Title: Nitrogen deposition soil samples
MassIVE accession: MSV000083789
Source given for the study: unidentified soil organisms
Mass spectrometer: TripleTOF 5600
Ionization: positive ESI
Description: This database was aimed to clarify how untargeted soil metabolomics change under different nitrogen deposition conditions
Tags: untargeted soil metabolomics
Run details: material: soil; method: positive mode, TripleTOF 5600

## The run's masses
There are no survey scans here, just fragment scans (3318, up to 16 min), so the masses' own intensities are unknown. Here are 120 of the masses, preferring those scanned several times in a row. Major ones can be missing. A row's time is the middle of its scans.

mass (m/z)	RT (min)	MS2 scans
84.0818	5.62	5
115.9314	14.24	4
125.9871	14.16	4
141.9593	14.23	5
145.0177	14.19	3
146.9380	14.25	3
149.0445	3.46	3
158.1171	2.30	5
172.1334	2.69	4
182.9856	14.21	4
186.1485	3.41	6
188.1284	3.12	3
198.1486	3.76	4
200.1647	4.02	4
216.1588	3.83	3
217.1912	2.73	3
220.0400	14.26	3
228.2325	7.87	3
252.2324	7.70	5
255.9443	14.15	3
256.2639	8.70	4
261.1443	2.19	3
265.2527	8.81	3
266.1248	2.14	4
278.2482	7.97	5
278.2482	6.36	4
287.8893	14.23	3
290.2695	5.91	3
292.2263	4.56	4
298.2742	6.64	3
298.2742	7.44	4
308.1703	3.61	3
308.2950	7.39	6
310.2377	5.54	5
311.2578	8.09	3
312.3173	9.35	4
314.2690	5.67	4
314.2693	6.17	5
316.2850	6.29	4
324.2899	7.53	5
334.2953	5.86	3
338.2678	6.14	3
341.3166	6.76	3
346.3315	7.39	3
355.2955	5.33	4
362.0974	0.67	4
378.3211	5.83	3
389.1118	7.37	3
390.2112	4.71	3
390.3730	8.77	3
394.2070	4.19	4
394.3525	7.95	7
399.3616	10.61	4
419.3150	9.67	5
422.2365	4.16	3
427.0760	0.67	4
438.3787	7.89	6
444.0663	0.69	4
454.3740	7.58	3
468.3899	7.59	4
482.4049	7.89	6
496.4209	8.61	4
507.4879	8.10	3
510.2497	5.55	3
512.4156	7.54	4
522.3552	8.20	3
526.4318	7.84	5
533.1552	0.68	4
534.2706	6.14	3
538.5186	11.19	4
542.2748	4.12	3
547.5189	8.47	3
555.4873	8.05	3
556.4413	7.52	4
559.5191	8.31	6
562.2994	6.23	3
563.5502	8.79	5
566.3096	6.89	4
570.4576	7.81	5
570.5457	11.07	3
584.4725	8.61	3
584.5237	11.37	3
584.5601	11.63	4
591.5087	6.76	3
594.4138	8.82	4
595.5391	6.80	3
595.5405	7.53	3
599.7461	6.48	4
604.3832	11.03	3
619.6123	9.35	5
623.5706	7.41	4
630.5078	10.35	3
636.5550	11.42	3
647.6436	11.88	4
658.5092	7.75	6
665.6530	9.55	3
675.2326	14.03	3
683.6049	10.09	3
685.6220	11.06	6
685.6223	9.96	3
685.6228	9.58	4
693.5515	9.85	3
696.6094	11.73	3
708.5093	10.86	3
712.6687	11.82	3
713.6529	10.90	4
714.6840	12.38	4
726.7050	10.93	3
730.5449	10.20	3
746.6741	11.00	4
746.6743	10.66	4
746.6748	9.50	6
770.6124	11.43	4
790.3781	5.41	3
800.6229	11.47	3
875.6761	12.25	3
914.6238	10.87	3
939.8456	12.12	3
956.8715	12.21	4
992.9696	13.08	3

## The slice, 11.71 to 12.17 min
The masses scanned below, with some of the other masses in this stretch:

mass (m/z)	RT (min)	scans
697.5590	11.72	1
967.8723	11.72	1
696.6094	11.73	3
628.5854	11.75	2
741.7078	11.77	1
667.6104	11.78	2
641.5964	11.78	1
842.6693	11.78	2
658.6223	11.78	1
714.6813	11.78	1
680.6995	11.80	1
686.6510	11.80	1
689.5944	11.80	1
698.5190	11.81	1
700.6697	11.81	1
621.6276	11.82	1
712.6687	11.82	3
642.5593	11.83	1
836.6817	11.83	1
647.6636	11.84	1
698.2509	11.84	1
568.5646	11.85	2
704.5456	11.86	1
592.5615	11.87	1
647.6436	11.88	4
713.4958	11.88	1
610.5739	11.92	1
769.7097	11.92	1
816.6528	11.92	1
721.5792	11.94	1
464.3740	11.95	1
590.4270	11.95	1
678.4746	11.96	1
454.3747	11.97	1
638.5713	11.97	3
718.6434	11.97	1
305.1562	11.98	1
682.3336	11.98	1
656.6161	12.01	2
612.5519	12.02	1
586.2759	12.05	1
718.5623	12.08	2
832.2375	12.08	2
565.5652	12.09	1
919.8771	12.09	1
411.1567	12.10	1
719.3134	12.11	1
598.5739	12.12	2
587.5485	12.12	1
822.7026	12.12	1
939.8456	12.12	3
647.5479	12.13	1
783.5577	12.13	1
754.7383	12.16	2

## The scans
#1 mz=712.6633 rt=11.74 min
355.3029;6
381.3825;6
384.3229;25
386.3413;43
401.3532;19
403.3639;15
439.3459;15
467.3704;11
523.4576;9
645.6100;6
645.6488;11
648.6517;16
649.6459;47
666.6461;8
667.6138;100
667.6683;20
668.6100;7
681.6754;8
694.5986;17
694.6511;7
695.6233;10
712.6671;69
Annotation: Losses from the precursor: CH2O2 + H2O to 648.6517.

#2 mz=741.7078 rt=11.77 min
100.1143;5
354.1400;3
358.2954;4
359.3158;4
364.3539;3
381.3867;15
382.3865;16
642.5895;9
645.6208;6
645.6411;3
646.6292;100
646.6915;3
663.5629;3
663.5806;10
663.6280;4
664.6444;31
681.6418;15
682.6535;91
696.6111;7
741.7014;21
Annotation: Ranked ion formulas (unconfirmed): C45H93N2O5+ 0.29.

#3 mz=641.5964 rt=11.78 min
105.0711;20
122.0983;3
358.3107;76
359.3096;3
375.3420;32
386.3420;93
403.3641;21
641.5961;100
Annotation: Ion C42H77N2O2+, likely [M+H]+ of C42H76N2O2; structure open.
Ranked candidates for C42H76N2O2 [M+H]+: 21% CCCCCCCCCCCCCCCCCC(=O)NCc1cccc(CNC(=O)CCCCCCCCCCCCCCC)c1 (in silico); 79% none of these
Peak assignments: 105.0711 C8H9+; 358.3107 C24H40NO+; 386.3420 C26H44NO+; 641.5961 precursor

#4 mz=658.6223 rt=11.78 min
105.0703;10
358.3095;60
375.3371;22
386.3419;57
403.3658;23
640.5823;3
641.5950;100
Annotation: Appears at about the same time as scan 3, and the two masses fit one molecule, C42H76N2O2, as [M+H]+ there and [M+NH4]+ here. That would make the ion C42H80N3O2+.
Ranked candidates for C42H76N2O2 [M+NH4]+: 20% CCCCCCCCCCCCCCCCCC(=O)NCc1cccc(CNC(=O)CCCCCCCCCCCCCCC)c1 (in silico); 80% none of these
Peak assignments: 105.0703 C8H9+; 358.3095 C24H40NO+; 375.3371 C24H43N2O+; 386.3419 C26H44NO+; 403.3658 C26H47N2O+; 641.5950 C42H77N2O2+ (loss of NH3)

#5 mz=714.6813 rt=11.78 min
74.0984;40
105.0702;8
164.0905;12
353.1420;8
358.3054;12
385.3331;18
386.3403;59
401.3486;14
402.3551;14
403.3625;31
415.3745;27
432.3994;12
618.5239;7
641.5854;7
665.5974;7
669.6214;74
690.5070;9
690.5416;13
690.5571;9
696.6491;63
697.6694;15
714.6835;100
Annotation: Losses from the precursor: C2H7N to 669.6214. By mass alone: 105.0702 C8H9+.

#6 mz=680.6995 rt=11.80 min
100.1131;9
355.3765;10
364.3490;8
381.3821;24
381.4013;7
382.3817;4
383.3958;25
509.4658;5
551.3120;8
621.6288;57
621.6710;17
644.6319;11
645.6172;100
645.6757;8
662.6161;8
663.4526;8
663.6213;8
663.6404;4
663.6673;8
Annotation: Losses from the precursor: C3H9N to 621.6288. By mass alone: 100.1131 C6H14N+.

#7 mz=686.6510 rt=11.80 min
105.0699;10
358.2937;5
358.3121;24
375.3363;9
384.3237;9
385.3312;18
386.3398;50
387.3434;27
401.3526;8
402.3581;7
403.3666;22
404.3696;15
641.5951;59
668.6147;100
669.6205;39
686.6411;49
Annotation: Ion C44H84N3O2+, likely [M+NH4]+ of C44H80N2O2; structure open.
Ranked candidates for C44H80N2O2 [M+NH4]+: 48% CCCCCCCCCCCCCCCCCC(=O)NCc1cccc(CNC(=O)CCCCCCCCCCCCCCCCC)c1; 3% CCCCCCCCCCCCCCCCCC(=O)NCc1ccc(CNC(=O)CCCCCCCCCCCCCCCCC)cc1; 49% none of these
Peak assignments: 105.0699 C8H9+; 358.3121 C24H40NO+; 375.3363 C24H43N2O+; 386.3398 C26H44NO+; 401.3526 C26H45N2O+; 403.3666 C26H47N2O+; 641.5951 C42H77N2O2+ (loss of C2H7N)

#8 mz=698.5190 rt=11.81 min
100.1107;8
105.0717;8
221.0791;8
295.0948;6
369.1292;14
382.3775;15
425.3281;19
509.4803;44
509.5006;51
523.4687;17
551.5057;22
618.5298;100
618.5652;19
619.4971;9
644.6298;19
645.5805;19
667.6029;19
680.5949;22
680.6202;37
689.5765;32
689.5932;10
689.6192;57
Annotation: Losses from the precursor: SO3 to 618.5652. By mass alone: 100.1107 C6H14N+.

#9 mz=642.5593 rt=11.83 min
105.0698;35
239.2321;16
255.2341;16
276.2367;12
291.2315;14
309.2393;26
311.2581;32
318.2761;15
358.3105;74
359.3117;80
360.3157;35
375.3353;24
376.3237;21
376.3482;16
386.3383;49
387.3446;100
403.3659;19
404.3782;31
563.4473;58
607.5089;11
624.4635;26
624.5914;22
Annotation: Composition C40H77KNO2+; not identified further. This ion alone may not settle the call.

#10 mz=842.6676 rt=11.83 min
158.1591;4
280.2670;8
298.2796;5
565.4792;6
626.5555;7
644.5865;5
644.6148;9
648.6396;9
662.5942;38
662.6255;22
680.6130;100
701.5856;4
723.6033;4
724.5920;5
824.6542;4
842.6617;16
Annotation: Ion C48H92NO10+, likely [M+H]+ of C48H91NO10; structure open. This scan alone may not settle the call.
Peak assignments: 565.4792 C35H65O5+; 644.5865 C38H78NO6+; 648.6396 C46H82N+; 662.6255 C46H80NO+; 723.6033 C40H83O10+

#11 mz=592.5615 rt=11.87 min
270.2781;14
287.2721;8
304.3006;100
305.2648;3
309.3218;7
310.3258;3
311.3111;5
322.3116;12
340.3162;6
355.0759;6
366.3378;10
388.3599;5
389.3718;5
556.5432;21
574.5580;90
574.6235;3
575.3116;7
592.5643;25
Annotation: Probably Cer 38:2;O2, C38H73NO3, as [M+H]+.
Peak assignments: 270.2781 C17H36NO+; 287.2721 C21H35+; 304.3006 C21H38N+; 322.3116 C21H40NO+; 366.3378 C23H44NO2+; 556.5432 C38H70NO+ (loss of 2 H2O); 574.5580 C38H72NO2+ (loss of H2O); 592.5643 precursor

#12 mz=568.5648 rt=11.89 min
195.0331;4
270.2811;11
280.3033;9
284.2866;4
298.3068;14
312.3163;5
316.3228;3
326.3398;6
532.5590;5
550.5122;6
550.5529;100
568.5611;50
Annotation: Tentatively the lipid Cer 36:0;O2 (C36H73NO3, [M+H]+).
Peak assignments: 270.2811 C17H36NO+; 326.3398 C21H44NO+; 550.5529 C36H72NO2+ (loss of H2O); 568.5611 precursor

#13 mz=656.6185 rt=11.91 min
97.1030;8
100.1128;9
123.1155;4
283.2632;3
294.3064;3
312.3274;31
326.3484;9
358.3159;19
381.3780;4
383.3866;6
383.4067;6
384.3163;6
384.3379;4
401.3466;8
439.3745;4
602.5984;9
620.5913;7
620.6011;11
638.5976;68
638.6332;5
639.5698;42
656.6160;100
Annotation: Best ion formula, uncertain: C40H82NO5+. This scan alone may not settle the call.

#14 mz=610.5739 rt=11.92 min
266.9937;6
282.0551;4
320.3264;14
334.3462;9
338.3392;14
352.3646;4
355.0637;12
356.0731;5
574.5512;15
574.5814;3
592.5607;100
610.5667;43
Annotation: Composition C38H76NO4+; not identified further. This scan alone may not settle the call.

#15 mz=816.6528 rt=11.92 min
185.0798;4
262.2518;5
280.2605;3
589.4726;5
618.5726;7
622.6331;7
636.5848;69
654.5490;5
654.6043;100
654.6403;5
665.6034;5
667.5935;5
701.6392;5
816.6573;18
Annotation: Tentatively the lipid HexCer 40:1;O4 (C46H89NO10, [M+H]+).
Peak assignments: 262.2518 C18H32N+; 589.4726 C33H65O8+; 618.5726 C36H76NO6+; 622.6331 C44H80N+; 654.6043 C40H80NO5+; 654.6403 C41H84NO4+; 665.6034 C42H81O5+; 667.5935 C41H79O6+; 816.6573 precursor

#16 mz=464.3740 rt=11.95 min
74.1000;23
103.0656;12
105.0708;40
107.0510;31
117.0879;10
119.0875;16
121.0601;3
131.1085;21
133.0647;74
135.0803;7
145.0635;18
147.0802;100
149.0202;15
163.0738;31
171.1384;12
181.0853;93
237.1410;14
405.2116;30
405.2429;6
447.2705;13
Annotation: Best ion formula, uncertain: C28H50NO4+.
Peak assignments: 105.0708 C8H9+; 133.0647 C9H9O+; 135.0803 C9H11O+; 145.0635 C10H9O+; 147.0802 C10H11O+; 171.1384 C10H19O2+; 181.0853 C10H13O3+

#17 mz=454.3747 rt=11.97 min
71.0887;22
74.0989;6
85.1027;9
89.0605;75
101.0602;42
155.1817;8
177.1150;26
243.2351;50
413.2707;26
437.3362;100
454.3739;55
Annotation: Best ion formula, uncertain: C23H52NO7+. This scan alone may not settle the call.

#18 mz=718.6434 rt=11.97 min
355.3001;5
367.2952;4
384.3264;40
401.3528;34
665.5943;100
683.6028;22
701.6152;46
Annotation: Ion C44H84N3O4+, likely [M+NH4]+ of C44H80N2O4; structure open.
Peak assignments: 355.3001 C25H39O+; 401.3528 C26H45N2O+; 665.5943 C44H77N2O2+ (loss of 2 H2O + NH3); 701.6152 C44H81N2O4+ (loss of NH3)

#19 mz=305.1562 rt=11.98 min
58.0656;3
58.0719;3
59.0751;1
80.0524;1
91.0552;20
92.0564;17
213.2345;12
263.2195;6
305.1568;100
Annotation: By mass alone: 91.0552 C7H7+, 58.0656 C3H8N+.

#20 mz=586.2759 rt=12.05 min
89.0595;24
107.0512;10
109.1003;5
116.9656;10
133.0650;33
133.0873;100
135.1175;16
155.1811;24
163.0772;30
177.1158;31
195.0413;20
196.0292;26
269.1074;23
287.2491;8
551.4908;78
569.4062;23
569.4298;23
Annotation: By mass alone: 155.1811 C11H23+, 135.1175 C10H15+, 89.0595 C4H9O2+.

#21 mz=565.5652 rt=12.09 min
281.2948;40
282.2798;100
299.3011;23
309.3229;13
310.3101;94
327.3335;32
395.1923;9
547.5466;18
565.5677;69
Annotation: Likely N-[2-(hexadecanoylamino)ethyl]octadecanamide, CCCCCCCCCCCCCCCCCC(=O)NCCNC(=O)CCCCCCCCCCCCCCC or a close isomer (C36H72N2O2, [M+H]+).
Peak assignments: 281.2948 C18H37N2+; 282.2798 C18H36NO+; 310.3101 C20H40NO+; 565.5677 precursor

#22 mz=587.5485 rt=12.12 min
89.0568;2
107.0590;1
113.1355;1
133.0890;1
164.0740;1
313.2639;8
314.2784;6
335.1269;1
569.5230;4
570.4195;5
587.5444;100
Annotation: Elutes with scan 21, and together they fit one molecule, C36H72N2O2, as [M+H]+ there and [M+Na]+ here. The ion is then C36H72N2NaO2+.

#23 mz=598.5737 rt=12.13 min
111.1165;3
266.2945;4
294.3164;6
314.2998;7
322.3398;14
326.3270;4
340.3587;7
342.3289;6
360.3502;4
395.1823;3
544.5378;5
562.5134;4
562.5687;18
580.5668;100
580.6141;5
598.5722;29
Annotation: Best ion formula, uncertain: C37H76NO4+.
Peak assignments: 294.3164 C20H40N+; 340.3587 C22H46NO+; 360.3502 C21H46NO3+; 580.5668 C37H74NO3+ (loss of H2O); 598.5722 precursor

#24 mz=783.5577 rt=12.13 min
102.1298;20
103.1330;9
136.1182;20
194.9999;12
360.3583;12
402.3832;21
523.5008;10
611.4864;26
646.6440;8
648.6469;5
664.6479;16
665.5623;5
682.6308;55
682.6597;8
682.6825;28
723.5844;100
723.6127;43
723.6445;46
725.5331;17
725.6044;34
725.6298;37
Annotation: Best ion formula, uncertain: C50H72N4NaO2+. This ion alone may not settle the call. Much of the strong signal is not assigned to this ion.

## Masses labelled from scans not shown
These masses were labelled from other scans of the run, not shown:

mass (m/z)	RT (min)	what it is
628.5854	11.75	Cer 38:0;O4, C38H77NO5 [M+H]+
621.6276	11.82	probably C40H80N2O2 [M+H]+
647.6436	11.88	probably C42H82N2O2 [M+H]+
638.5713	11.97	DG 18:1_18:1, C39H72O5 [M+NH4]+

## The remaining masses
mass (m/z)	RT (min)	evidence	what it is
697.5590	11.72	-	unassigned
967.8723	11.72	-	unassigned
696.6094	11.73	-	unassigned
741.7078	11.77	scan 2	unassigned
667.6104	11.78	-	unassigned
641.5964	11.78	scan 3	probably C42H76N2O2 [M+H]+
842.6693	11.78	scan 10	probably C48H91NO10 [M+H]+
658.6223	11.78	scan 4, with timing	probably [M+NH4]+ of the molecule that gives 641.5964 (C42H76N2O2)
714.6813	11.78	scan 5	unassigned
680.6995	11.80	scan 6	unassigned
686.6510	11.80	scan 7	probably C44H80N2O2 [M+NH4]+
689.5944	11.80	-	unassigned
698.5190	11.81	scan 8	unassigned
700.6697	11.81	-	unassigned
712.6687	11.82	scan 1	unassigned
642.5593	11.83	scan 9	probably C40H77KNO2+
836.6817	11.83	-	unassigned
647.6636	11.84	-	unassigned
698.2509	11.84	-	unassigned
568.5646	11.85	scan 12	tentatively Cer 36:0;O2, C36H73NO3 [M+H]+
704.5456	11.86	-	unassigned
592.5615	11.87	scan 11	likely Cer 38:2;O2, C38H73NO3 [M+H]+
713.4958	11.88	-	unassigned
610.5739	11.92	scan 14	probably C38H76NO4+
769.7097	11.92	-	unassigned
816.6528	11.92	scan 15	tentatively HexCer 40:1;O4, C46H89NO10 [M+H]+
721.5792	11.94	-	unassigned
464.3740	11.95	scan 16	tentatively C28H50NO4+
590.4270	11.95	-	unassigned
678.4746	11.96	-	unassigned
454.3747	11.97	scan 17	tentatively C23H52NO7+
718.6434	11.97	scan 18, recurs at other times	probably C44H80N2O4 [M+NH4]+ (perhaps background, or a peak's tail)
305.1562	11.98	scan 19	unassigned
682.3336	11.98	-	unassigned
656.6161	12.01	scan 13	tentatively C40H82NO5+
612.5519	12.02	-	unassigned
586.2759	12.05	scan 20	unassigned
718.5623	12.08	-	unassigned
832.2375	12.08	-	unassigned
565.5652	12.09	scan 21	likely N-[2-(hexadecanoylamino)ethyl]octadecanamide or an isomer, C36H72N2O2 [M+H]+, usually a lab contaminant
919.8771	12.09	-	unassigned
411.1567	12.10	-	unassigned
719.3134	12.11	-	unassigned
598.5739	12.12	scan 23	tentatively C37H76NO4+
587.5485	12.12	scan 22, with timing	probably [M+Na]+ of the molecule that gives 565.5652 (likely N-[2-(hexadecanoylamino)ethyl]octadecanamide or an isomer), usually a lab contaminant
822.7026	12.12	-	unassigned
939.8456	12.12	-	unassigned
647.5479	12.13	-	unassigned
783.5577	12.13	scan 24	tentatively C50H72N4NaO2+ (the spectrum may be mixed)
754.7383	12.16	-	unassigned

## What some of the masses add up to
- At 11.78 min, 2 masses probably come from one molecule, C42H76N2O2: 641.5964 [M+H]+ and 658.6223 [M+NH4]+.
- At 12.09 min, 2 masses probably come from one molecule, likely N-[2-(hexadecanoylamino)ethyl]octadecanamide or an isomer (C36H72N2O2), usually a lab contaminant: 565.5652 [M+H]+ and 587.5485 [M+Na]+.